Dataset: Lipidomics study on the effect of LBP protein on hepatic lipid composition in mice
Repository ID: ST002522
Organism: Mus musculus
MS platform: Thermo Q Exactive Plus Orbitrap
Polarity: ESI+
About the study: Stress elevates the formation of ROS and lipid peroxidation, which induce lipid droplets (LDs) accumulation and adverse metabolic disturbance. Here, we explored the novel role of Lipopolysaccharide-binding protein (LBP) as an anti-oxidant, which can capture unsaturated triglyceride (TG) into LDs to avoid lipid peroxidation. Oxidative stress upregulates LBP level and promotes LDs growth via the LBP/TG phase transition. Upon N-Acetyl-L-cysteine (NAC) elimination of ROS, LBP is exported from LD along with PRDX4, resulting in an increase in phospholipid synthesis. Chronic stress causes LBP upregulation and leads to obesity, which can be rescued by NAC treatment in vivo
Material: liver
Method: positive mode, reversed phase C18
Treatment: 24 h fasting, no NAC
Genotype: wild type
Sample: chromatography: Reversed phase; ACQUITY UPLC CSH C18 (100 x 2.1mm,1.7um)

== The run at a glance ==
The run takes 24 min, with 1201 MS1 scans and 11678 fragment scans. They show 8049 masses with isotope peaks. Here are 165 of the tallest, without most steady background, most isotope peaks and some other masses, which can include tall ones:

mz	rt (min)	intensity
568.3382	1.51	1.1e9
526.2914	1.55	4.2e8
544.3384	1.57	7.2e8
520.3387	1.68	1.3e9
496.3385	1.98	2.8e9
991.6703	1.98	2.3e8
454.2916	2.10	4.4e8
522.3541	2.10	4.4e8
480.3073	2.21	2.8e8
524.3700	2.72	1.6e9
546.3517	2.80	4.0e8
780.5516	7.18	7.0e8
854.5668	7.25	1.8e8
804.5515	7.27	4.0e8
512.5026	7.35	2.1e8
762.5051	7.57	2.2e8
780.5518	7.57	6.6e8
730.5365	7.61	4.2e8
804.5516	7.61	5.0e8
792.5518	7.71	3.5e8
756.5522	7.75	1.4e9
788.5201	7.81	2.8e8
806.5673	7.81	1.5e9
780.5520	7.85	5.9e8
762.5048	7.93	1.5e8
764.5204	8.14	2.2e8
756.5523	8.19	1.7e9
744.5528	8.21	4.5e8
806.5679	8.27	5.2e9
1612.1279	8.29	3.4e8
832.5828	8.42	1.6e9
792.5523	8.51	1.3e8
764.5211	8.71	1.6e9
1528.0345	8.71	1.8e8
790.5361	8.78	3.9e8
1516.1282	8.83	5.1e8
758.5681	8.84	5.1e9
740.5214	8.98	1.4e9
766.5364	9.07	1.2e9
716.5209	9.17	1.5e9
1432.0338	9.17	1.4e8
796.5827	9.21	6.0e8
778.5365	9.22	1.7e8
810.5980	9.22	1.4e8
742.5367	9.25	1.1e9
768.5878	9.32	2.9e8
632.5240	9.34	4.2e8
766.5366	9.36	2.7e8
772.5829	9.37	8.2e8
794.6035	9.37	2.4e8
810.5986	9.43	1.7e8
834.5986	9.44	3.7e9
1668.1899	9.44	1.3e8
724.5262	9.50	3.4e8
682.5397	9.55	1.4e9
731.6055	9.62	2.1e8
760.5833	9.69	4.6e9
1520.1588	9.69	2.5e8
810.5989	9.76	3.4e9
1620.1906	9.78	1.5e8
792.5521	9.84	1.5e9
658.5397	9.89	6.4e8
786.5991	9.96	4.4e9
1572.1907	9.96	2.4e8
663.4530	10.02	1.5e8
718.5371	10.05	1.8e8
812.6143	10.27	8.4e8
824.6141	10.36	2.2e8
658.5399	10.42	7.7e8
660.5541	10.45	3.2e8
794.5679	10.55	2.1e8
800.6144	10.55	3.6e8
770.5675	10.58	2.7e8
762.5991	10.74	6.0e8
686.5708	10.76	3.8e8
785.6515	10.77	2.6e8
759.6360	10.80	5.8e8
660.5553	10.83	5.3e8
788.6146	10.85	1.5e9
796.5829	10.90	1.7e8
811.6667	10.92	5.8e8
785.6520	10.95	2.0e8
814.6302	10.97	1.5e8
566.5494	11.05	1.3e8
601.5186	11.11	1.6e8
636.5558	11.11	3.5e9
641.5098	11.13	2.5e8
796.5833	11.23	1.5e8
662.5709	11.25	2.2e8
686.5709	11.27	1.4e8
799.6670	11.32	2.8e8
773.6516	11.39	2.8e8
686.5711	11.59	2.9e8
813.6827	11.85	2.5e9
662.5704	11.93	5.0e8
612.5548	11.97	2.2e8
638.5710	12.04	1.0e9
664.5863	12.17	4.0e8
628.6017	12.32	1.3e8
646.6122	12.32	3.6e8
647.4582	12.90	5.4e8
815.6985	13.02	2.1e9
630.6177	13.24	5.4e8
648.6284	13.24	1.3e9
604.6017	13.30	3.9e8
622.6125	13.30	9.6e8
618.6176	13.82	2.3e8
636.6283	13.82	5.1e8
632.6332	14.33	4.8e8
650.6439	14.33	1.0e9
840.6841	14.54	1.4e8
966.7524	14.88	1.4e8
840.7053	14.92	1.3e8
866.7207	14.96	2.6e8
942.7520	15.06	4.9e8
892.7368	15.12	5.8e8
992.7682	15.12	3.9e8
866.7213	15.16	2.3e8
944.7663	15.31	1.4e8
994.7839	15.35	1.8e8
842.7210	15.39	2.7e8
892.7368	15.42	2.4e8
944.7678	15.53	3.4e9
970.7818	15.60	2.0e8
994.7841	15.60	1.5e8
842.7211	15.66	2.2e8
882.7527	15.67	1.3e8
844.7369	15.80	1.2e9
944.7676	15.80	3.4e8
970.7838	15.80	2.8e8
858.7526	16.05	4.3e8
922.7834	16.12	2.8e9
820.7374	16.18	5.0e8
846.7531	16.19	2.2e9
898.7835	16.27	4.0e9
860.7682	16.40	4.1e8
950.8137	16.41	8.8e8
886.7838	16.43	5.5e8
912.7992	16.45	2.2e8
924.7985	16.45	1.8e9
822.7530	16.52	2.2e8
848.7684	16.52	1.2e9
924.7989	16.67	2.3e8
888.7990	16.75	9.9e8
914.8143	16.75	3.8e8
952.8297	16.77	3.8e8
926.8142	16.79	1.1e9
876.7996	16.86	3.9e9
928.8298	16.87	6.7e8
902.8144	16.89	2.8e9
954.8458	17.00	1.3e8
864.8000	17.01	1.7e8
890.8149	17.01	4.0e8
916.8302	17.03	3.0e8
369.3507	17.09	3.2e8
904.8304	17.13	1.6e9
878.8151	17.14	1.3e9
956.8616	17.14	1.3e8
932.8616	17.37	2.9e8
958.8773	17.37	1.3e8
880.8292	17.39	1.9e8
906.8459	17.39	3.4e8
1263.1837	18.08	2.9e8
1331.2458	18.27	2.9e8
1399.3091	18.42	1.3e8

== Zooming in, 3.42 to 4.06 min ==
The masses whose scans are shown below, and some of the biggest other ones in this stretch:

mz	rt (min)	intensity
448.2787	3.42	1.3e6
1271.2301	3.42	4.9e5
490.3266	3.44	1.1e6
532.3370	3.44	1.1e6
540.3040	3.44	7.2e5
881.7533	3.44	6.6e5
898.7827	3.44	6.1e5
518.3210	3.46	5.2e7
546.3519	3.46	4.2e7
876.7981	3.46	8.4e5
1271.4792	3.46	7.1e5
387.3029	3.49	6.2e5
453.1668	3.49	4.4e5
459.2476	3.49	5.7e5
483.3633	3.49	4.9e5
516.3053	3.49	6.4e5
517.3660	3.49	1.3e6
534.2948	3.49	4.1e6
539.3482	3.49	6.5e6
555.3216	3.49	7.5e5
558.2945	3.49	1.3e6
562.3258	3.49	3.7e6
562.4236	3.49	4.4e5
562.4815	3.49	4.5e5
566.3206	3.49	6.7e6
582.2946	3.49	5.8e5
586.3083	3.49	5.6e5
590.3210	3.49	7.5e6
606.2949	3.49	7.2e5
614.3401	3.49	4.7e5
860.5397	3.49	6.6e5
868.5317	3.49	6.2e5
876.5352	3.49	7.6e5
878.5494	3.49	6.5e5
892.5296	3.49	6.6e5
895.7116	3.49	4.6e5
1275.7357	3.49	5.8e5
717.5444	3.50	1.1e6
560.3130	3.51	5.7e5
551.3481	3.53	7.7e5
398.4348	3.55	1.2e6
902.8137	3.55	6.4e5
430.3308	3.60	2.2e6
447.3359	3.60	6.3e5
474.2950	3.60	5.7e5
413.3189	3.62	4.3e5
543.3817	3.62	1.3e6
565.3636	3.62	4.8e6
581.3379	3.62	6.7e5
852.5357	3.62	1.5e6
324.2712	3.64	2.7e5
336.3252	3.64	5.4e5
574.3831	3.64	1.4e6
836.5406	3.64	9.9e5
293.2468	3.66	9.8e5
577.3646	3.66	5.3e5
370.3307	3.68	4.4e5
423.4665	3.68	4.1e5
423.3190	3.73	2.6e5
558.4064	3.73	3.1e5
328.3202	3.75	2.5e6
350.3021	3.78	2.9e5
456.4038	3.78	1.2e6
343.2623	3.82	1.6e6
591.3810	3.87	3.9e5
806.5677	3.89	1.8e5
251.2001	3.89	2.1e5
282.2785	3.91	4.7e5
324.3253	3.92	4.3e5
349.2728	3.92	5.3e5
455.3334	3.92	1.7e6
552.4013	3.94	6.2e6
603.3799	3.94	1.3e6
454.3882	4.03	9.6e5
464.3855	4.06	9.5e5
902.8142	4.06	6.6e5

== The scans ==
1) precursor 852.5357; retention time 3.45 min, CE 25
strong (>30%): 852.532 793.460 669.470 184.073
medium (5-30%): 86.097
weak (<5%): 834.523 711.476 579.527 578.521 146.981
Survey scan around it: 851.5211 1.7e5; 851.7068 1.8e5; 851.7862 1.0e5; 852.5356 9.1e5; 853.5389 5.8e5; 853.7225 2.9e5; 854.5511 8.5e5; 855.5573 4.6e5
Ion formula probably C46H79NO11P+. Another ion of the same compound would help confirm this. Estimated probability 0.66.
Peak formulas, by exact mass: m/z 86.097 C5H12N+; m/z 184.073 C5H15NO4P+; m/z 669.470 C34H70O10P+; m/z 852.532 precursor

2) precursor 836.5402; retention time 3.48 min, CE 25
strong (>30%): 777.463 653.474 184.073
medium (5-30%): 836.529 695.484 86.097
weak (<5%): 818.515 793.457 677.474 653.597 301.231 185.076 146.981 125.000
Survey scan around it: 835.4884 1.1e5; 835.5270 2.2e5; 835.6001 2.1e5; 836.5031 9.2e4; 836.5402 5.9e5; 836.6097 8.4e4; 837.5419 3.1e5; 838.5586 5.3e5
[M+H]+ of C46H78NO10P; a weak lead is CCCc1oc(CCCCCCCCC(=O)OCC(COP(=O)([O-])OCC[N+](C)(C)C)OC(=O)CCCC=CCC=CCC=CCC=CCCCCCO)c(C)c1C or something close to it. This scan alone may not settle the call. Estimated probability 0.51.
Peak formulas, by exact mass: m/z 86.097 C5H12N+; m/z 184.073 C5H15NO4P+; m/z 653.474 C34H70O9P+; m/z 677.474 C36H70O9P+

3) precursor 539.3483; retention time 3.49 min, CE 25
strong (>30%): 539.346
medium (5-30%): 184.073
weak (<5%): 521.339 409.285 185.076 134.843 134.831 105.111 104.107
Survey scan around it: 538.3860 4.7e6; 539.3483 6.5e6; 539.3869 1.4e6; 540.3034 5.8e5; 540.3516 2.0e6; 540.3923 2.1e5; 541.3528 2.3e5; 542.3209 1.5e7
Mass differences fit H2O to 521.339. Fragments with one fitting formula: 104.107 C5H14NO+. Commonly read as 104.107 (choline), though other structures fit.

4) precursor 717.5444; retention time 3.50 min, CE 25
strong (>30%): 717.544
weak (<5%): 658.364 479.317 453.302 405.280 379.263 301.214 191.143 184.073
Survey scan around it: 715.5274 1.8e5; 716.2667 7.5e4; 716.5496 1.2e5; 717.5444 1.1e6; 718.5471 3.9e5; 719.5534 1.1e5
Candidate ion formulas, none certain: C39H79N2O5P2+, score 0.25.

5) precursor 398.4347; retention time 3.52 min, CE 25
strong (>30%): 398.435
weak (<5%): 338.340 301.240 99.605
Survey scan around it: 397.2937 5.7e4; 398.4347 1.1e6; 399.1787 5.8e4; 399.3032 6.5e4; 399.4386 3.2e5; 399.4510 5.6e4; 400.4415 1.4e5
The ion is C26H56NO+. This scan alone may not settle the call.

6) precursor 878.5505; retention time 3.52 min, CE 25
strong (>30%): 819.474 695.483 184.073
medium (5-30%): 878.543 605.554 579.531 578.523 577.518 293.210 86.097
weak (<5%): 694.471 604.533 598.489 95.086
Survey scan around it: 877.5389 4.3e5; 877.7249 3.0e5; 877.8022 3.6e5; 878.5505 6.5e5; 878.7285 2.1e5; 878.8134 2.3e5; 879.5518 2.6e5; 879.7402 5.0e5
Ion formula probably C46H82NNaO11P+. Another ion of the same compound would help confirm this. Estimated probability 0.54.
Peak formulas, by exact mass: m/z 86.097 C5H12N+; m/z 95.086 C7H11+; m/z 579.531 C35H72NaO4+; m/z 878.543 precursor

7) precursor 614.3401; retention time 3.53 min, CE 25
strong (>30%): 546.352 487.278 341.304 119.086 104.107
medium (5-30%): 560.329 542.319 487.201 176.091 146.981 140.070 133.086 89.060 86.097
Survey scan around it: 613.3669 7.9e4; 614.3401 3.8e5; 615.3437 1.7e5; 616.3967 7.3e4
Fragments with one fitting formula: 119.086 C9H11+, 104.107 C5H14NO+, 89.060 C4H9O2+, 86.097 C5H12N+. Commonly read as 104.107 (choline), though other structures fit.

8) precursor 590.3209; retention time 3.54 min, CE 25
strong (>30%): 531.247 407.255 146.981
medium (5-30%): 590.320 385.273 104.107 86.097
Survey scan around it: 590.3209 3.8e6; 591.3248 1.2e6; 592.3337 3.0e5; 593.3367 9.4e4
A weak lead: LPC 22:6, C30H50NO7P, [M+Na]+. Estimated probability 0.62.
Peak formulas, by exact mass: m/z 86.097 C5H12N+; m/z 104.107 C5H14NO+; m/z 146.981 C2H5NaO4P+; m/z 531.247 C27H41NaO7P+; m/z 590.320 precursor

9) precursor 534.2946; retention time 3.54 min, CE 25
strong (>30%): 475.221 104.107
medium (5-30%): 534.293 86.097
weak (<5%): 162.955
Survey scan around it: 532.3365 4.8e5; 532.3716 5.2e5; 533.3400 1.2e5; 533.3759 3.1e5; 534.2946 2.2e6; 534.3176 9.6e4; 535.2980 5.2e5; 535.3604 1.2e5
Likely the lipid LPC 16:0 (C24H50NO7P, [M+K]+). Estimated probability 0.82.
Peak formulas, by exact mass: m/z 86.097 C5H12N+; m/z 104.107 C5H14NO+; m/z 534.293 precursor

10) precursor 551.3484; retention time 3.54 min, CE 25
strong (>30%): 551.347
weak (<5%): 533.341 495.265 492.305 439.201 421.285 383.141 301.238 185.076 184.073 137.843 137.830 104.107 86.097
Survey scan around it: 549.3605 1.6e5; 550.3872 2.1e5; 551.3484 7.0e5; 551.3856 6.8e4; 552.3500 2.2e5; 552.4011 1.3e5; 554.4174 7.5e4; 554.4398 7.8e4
Mass differences fit H2O to 533.341. Fragments with one fitting formula: 104.107 C5H14NO+, 86.097 C5H12N+. Commonly read as 104.107 (choline), though other structures fit.

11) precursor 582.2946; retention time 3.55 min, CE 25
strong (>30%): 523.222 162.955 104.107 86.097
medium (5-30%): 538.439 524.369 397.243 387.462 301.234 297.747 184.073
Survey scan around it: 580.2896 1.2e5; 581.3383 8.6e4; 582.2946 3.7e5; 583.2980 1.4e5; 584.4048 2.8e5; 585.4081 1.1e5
Ion C28H50KNO7P+, likely [M+K]+ of C28H50NO7P; structure open. Estimated probability 0.72.
Peak formulas, by exact mass: m/z 86.097 C5H12N+; m/z 104.107 C5H14NO+; m/z 162.955 C2H5KO4P+; m/z 523.222 C25H41KO7P+

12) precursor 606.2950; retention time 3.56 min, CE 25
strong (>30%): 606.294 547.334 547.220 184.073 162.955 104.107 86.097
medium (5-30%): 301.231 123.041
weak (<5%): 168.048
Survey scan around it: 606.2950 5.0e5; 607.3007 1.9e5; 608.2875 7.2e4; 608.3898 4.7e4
Comes out with scan 8, and the two masses fit one molecule, C30H50NO7P, as [M+Na]+ there and [M+K]+ here. The ion is then C30H50KNO7P+.
Peak formulas, by exact mass: m/z 86.097 C5H12N+; m/z 104.107 C5H14NO+; m/z 162.955 C2H5KO4P+; m/z 606.294 precursor

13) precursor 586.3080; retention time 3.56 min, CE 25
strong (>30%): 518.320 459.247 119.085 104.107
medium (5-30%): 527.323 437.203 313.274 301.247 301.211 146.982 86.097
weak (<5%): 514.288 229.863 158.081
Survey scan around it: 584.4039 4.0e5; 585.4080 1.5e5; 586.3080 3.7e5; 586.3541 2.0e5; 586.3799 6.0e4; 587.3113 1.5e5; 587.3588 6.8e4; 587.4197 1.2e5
Fragments with one fitting formula: 119.085 C9H11+, 104.107 C5H14NO+, 86.097 C5H12N+. Commonly read as 104.107 (choline), though other structures fit.

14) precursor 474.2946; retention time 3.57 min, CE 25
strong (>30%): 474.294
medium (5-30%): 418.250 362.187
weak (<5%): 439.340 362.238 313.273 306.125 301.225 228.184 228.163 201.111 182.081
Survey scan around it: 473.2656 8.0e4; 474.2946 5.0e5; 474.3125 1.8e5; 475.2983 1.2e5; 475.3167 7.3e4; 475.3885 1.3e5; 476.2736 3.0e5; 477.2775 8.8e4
No confident match or formula.

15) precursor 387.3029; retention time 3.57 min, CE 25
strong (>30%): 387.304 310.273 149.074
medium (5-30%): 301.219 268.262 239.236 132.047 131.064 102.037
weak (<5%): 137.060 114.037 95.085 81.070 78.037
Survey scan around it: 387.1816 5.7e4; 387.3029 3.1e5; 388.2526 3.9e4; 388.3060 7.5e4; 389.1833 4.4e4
Ion C21H43N2O2S+, likely [M+H]+ of C21H42N2O2S; structure open. Estimated probability 0.77.
Peak formulas, by exact mass: m/z 78.037 C2H8NS+; m/z 81.070 C6H9+; m/z 95.085 C7H11+; m/z 102.037 C4H8NS+; m/z 131.064 C5H11N2S+; m/z 132.047 C5H10NOS+; m/z 137.060 C8H9O2+; m/z 149.074 C5H13N2OS+; m/z 239.236 C16H31O+; m/z 301.219 C17H33O2S+; m/z 387.304 precursor
Possible structures for C21H42N2O2S [M+H]+ (probability): CCCCCCCCCCCCCCCC(=O)NCCC(=O)NCCS (in silico) 14%; none of these 86%

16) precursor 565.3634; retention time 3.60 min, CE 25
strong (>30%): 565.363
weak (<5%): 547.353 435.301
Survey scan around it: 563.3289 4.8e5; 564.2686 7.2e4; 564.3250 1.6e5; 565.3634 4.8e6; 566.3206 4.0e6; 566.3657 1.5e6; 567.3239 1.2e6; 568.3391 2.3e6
Ion C29H54N2NaO5S+, likely [M+Na]+ of C29H54N2O5S; structure open. Estimated probability 0.89. Likely class: Fatty Acyls. Another ion of the same compound would help confirm this.
Peak formulas, by exact mass: m/z 547.353 C29H52N2NaO4S+; m/z 565.363 precursor

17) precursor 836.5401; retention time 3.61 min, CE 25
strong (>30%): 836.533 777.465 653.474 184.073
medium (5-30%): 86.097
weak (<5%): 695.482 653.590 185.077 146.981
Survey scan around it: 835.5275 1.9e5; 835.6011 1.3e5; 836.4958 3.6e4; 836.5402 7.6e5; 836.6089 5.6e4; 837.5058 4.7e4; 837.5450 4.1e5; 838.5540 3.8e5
[M+H]+ of C46H78NO10P; a weak lead is CCCc1oc(CCCCCCCCC(=O)OCC(COP(=O)([O-])OCC[N+](C)(C)C)OC(=O)CCCC=CCC=CCC=CCC=CCCCCCO)c(C)c1C or something close to it. This scan alone may not settle the call. Estimated probability 0.51.
Peak formulas, by exact mass: m/z 86.097 C5H12N+; m/z 184.073 C5H15NO4P+; m/z 653.474 C34H70O9P+

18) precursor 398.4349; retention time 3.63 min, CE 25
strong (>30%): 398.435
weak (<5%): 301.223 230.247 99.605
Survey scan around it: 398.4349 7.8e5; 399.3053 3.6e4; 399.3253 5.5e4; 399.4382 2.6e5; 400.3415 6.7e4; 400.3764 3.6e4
The ion is C26H56NO+. This scan alone may not settle the call.

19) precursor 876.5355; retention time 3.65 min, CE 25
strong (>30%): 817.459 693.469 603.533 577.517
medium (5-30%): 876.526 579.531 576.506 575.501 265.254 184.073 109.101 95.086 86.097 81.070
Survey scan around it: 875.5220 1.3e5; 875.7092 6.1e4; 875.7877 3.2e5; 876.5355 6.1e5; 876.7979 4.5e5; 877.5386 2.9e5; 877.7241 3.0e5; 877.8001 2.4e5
Fragments with one fitting formula: 109.101 C8H13+, 95.086 C7H11+, 86.097 C5H12N+, 81.070 C6H9+.

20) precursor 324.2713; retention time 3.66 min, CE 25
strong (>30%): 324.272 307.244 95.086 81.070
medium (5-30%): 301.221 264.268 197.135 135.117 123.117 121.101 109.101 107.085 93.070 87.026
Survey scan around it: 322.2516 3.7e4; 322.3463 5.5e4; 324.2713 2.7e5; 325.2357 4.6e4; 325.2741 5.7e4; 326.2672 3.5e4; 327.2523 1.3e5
Fragments with one fitting formula: 135.117 C10H15+, 123.117 C9H15+, 121.101 C9H13+, 109.101 C8H13+, 107.085 C8H11+, 95.086 C7H11+, 93.070 C7H9+, 81.070 C6H9+.

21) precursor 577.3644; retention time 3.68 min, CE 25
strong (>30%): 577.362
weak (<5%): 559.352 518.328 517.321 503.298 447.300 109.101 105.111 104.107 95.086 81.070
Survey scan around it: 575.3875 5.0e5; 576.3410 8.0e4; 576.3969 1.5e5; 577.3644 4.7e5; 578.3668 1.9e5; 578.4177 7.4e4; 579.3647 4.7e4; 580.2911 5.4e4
Candidate ion formulas, none certain: C35H49N2O5+, score 0.15. Fragments with one fitting formula: 109.101 C8H13+, 104.107 C5H14NO+, 95.086 C7H11+, 81.070 C6H9+. Commonly read as 104.107 (choline), though other structures fit.

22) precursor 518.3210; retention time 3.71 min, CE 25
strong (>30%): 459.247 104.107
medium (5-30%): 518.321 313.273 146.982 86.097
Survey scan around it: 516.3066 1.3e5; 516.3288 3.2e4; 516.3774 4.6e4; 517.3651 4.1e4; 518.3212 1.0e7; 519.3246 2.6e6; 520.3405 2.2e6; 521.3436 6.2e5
Elutes with scan 9, and together they fit one molecule, C24H50NO7P, as [M+K]+ there and [M+Na]+ here. LPC 16:0, C24H50NO7P, [M+Na]+ (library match).
Peak formulas, by exact mass: m/z 86.097 C5H12N+; m/z 104.107 C5H14NO+; m/z 146.982 C2H5NaO4P+; m/z 313.273 C19H37O3+; m/z 459.247 C21H41NaO7P+; m/z 518.321 precursor

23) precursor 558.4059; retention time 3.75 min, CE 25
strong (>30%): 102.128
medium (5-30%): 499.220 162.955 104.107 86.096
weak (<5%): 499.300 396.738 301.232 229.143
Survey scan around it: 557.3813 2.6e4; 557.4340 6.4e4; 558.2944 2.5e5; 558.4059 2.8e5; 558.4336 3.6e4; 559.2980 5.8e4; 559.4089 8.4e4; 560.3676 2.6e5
Fragments with one fitting formula: 104.107 C5H14NO+, 102.128 C6H16N+, 86.096 C5H12N+. The spectrum may be mixed.

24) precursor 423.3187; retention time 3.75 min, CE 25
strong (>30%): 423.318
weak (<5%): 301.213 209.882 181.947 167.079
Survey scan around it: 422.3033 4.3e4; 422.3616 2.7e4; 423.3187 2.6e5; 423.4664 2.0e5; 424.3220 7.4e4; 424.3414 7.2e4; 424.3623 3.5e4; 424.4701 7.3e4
Ion formula probably C22H44N2NaO4+. Estimated probability 0.55.
Peak formulas, by exact mass: m/z 167.079 C6H12N2NaO2+; m/z 301.213 C15H29N2O4+; m/z 423.318 precursor

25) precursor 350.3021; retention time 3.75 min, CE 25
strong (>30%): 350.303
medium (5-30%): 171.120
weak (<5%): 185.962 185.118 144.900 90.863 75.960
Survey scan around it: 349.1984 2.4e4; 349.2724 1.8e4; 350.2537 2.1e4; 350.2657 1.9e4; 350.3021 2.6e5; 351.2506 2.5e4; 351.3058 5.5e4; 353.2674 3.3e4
The ion is C20H41NNaO2+. Another ion of the same compound would help confirm this.

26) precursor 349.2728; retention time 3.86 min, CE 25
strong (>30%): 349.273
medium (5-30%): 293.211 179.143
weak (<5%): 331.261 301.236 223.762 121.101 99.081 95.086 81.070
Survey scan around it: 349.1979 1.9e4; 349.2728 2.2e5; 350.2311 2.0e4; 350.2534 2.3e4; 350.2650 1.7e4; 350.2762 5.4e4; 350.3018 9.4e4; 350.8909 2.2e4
The ion is C22H37O3+. Estimated probability 0.99.
Peak formulas, by exact mass: m/z 81.070 C6H9+; m/z 95.086 C7H11+; m/z 99.081 C6H11O+; m/z 121.101 C9H13+; m/z 179.143 C12H19O+; m/z 293.211 C18H29O3+; m/z 349.273 precursor

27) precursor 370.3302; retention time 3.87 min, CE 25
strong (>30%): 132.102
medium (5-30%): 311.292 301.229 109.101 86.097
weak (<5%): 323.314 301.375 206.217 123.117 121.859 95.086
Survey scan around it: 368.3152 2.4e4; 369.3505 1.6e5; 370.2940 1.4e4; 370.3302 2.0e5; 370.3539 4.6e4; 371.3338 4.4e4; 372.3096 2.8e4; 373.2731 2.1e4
Ion C22H44NO3+, likely [M+H]+ of C22H43NO3; structure open. Estimated probability 0.95. Likely class: Carboxylic acids and derivatives.
Peak formulas, by exact mass: m/z 86.097 C5H12N+; m/z 95.086 C7H11+; m/z 109.101 C8H13+; m/z 132.102 C6H14NO2+

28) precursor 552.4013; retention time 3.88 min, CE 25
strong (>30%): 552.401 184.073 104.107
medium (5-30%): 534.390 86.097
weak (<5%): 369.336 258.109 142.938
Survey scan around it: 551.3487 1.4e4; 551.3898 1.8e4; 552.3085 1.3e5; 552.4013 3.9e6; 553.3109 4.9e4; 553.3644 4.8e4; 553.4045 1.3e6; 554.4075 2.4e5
Lipid: LPC 20:0 (C28H58NO7P, [M+H]+). The spectrum gives chain length, not branching or attachment site.
Peak formulas, by exact mass: m/z 86.097 C5H12N+; m/z 104.107 C5H14NO+; m/z 184.073 C5H15NO4P+; m/z 552.401 precursor

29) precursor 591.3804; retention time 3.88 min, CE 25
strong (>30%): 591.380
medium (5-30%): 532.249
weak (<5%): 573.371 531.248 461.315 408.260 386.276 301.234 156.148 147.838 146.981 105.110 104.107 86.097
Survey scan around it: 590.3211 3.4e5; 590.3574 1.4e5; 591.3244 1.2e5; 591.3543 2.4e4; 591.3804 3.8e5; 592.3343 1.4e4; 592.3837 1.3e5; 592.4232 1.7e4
Mass differences fit H2O to 573.371. Fragments with one fitting formula: 104.107 C5H14NO+, 86.097 C5H12N+. Commonly read as 104.107 (choline), 86.097 (leucine or isoleucine immonium), though other structures fit.

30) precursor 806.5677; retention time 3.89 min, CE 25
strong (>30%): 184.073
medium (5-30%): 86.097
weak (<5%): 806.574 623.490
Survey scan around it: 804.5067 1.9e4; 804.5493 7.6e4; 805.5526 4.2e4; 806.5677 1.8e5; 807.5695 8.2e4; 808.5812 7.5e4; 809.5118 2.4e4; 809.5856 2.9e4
Fragments are those of a phosphatidylcholine. Mass fits PC 38:6, C46H80NO8P, as [M+H]+.
Peak formulas, by exact mass: m/z 86.097 C5H12N+; m/z 184.073 C5H15NO4P+; m/z 806.574 precursor

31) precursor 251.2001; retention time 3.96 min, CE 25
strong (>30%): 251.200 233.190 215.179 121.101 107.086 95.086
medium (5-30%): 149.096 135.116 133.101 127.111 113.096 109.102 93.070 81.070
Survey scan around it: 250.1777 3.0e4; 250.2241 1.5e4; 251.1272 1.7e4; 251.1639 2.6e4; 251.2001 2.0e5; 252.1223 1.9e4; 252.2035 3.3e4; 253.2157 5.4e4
The ion is C16H27O2+. Estimated probability 1.00.
Peak formulas, by exact mass: m/z 81.070 C6H9+; m/z 93.070 C7H9+; m/z 95.086 C7H11+; m/z 107.086 C8H11+; m/z 109.102 C8H13+; m/z 113.096 C7H13O+; m/z 121.101 C9H13+; m/z 127.111 C8H15O+; m/z 133.101 C10H13+; m/z 135.116 C10H15+; m/z 149.096 C10H13O+; m/z 215.179 C16H23+; m/z 233.190 C16H25O+; m/z 251.200 precursor

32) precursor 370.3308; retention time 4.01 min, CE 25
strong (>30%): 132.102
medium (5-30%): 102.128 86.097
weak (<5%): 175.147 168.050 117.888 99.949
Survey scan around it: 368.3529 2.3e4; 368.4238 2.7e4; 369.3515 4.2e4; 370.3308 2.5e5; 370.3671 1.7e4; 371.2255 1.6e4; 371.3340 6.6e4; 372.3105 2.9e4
Ion C22H44NO3+, likely [M+H]+ of C22H43NO3; structure open. Estimated probability 0.96.
Peak formulas, by exact mass: m/z 86.097 C5H12N+; m/z 102.128 C6H16N+; m/z 132.102 C6H14NO2+
Possible structures for C22H43NO3 [M+H]+ (probability): Leu-C16:0, CCCCCCCCCCCCCCCC(=O)NC(CC(C)C)C(=O)O 16%; none of these 84%

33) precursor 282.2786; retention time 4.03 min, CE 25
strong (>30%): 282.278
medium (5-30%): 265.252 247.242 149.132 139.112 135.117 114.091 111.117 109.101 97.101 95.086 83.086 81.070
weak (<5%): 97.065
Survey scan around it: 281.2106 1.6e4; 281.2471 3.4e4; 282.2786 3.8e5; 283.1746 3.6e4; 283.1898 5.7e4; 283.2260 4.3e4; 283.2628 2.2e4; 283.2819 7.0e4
Tentative: FA 18:1 amide (C18H35NO, [M+H]+).
Peak formulas, by exact mass: m/z 81.070 C6H9+; m/z 83.086 C6H11+; m/z 95.086 C7H11+; m/z 97.065 C6H9O+; m/z 97.101 C7H13+; m/z 109.101 C8H13+; m/z 111.117 C8H15+; m/z 114.091 C6H12NO+; m/z 135.117 C10H15+; m/z 139.112 C9H15O+; m/z 149.132 C11H17+; m/z 247.242 C18H31+; m/z 265.252 C18H33O+; m/z 282.278 precursor

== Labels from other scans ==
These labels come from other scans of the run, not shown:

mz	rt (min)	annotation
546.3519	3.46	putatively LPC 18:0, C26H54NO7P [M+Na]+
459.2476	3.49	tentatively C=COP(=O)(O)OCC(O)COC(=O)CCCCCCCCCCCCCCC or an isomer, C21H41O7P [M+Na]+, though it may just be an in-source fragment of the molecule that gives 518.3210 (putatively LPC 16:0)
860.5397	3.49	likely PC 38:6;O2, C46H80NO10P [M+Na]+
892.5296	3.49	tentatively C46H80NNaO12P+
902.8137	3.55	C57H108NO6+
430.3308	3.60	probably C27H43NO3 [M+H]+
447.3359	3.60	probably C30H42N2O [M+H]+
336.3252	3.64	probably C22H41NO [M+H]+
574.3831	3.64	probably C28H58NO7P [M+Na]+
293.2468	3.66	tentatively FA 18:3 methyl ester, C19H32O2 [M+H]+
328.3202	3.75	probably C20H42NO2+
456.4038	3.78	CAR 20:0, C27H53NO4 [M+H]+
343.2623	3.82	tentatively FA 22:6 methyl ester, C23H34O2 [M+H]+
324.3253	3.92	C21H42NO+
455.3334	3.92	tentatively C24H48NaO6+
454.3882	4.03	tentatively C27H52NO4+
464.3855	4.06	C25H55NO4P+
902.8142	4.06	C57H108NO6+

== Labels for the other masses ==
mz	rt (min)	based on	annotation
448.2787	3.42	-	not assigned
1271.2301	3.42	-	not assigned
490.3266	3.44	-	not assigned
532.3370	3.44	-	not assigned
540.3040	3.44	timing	probably [M+2Na-H]+ of the molecule that gives 518.3210 (putatively LPC 16:0)
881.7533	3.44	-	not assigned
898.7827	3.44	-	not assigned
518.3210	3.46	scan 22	putatively LPC 16:0, C24H50NO7P [M+Na]+
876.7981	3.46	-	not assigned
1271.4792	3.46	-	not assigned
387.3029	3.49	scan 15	probably C21H42N2O2S [M+H]+
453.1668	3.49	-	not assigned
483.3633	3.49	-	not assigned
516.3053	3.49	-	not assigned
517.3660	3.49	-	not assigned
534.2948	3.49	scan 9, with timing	probably [M+K]+ of the molecule that gives 518.3210 (putatively LPC 16:0)
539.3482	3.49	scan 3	not assigned
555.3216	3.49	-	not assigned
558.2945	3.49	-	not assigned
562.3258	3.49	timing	probably [M+K]+ of the molecule that gives 546.3519 (putatively LPC 18:0)
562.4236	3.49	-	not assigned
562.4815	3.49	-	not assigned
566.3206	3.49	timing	probably [M+Na]+ of the molecule that gives 582.2946 (C28H50NO7P)
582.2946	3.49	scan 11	probably C28H50NO7P [M+K]+
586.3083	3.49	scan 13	not assigned
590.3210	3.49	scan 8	tentatively LPC 22:6, C30H50NO7P [M+Na]+
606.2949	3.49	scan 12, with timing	probably [M+K]+ of the molecule that gives 590.3210 (tentatively LPC 22:6)
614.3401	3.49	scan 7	not assigned
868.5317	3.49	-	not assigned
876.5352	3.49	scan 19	not assigned
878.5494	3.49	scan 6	tentatively C46H82NNaO11P+
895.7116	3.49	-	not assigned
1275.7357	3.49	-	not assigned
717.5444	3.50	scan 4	not assigned
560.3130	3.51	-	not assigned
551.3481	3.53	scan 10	not assigned
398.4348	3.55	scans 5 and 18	probably C26H56NO+
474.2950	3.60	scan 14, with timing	probably [M+2Na-H]+ of the molecule that gives 430.3308 (C27H43NO3)
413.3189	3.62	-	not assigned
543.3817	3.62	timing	probably [M+H]+ of the molecule that gives 565.3636 (C29H54N2O5S)
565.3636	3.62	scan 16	probably C29H54N2O5S [M+Na]+
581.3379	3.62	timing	probably [M+K]+ of the molecule that gives 565.3636 (C29H54N2O5S)
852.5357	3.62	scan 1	tentatively C46H79NO11P+
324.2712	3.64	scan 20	not assigned
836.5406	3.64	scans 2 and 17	tentatively CCCc1oc(CCCCCCCCC(=O)OCC(COP(=O)([O-])OCC[N+](C)(C)C)OC(=O)CCCC=CCC=CCC=CCC=CCCCCCO)c(C)c1C or an isomer, C46H78NO10P [M+H]+
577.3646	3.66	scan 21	not assigned
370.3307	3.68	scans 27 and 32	probably C22H43NO3 [M+H]+
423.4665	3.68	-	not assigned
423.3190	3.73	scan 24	tentatively C22H44N2NaO4+
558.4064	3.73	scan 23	not assigned
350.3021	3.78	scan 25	probably C20H41NNaO2+
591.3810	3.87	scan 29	not assigned
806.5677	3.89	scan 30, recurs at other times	PC 38:6, C46H80NO8P [M+H]+ (perhaps background, or a peak's tail)
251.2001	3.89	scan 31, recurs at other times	C16H27O2+ (perhaps background, or a peak's tail)
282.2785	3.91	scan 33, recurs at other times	tentatively FA 18:1 amide or an isomer, C18H35NO [M+H]+, usually a lab contaminant (perhaps background, or a peak's tail)
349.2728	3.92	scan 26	C22H37O3+
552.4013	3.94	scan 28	LPC 20:0, C28H58NO7P [M+H]+
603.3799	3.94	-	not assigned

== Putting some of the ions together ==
- At 3.46 min, 3 masses probably come from one molecule, putatively LPC 16:0 (C24H50NO7P): 518.3210 [M+Na]+, 534.2948 [M+K]+ and 540.3040 [M+2Na-H]+.
- At 3.46 min, 2 masses probably come from one molecule, putatively LPC 18:0 (C26H54NO7P): 546.3519 [M+Na]+ and 562.3258 [M+K]+.
- At 3.49 min, 2 masses probably come from one molecule, tentatively LPC 22:6 (C30H50NO7P): 590.3210 [M+Na]+ and 606.2949 [M+K]+.
- At 3.49 min, 2 masses probably come from one molecule, C28H50NO7P: 582.2946 [M+K]+ and 566.3206 [M+Na]+.
- At 3.60 min, 2 masses probably come from one molecule, C27H43NO3: 430.3308 [M+H]+ and 474.2950 [M+2Na-H]+.
- At 3.62 min, 3 masses probably come from one molecule, C29H54N2O5S: 565.3636 [M+Na]+, 543.3817 [M+H]+ and 581.3379 [M+K]+.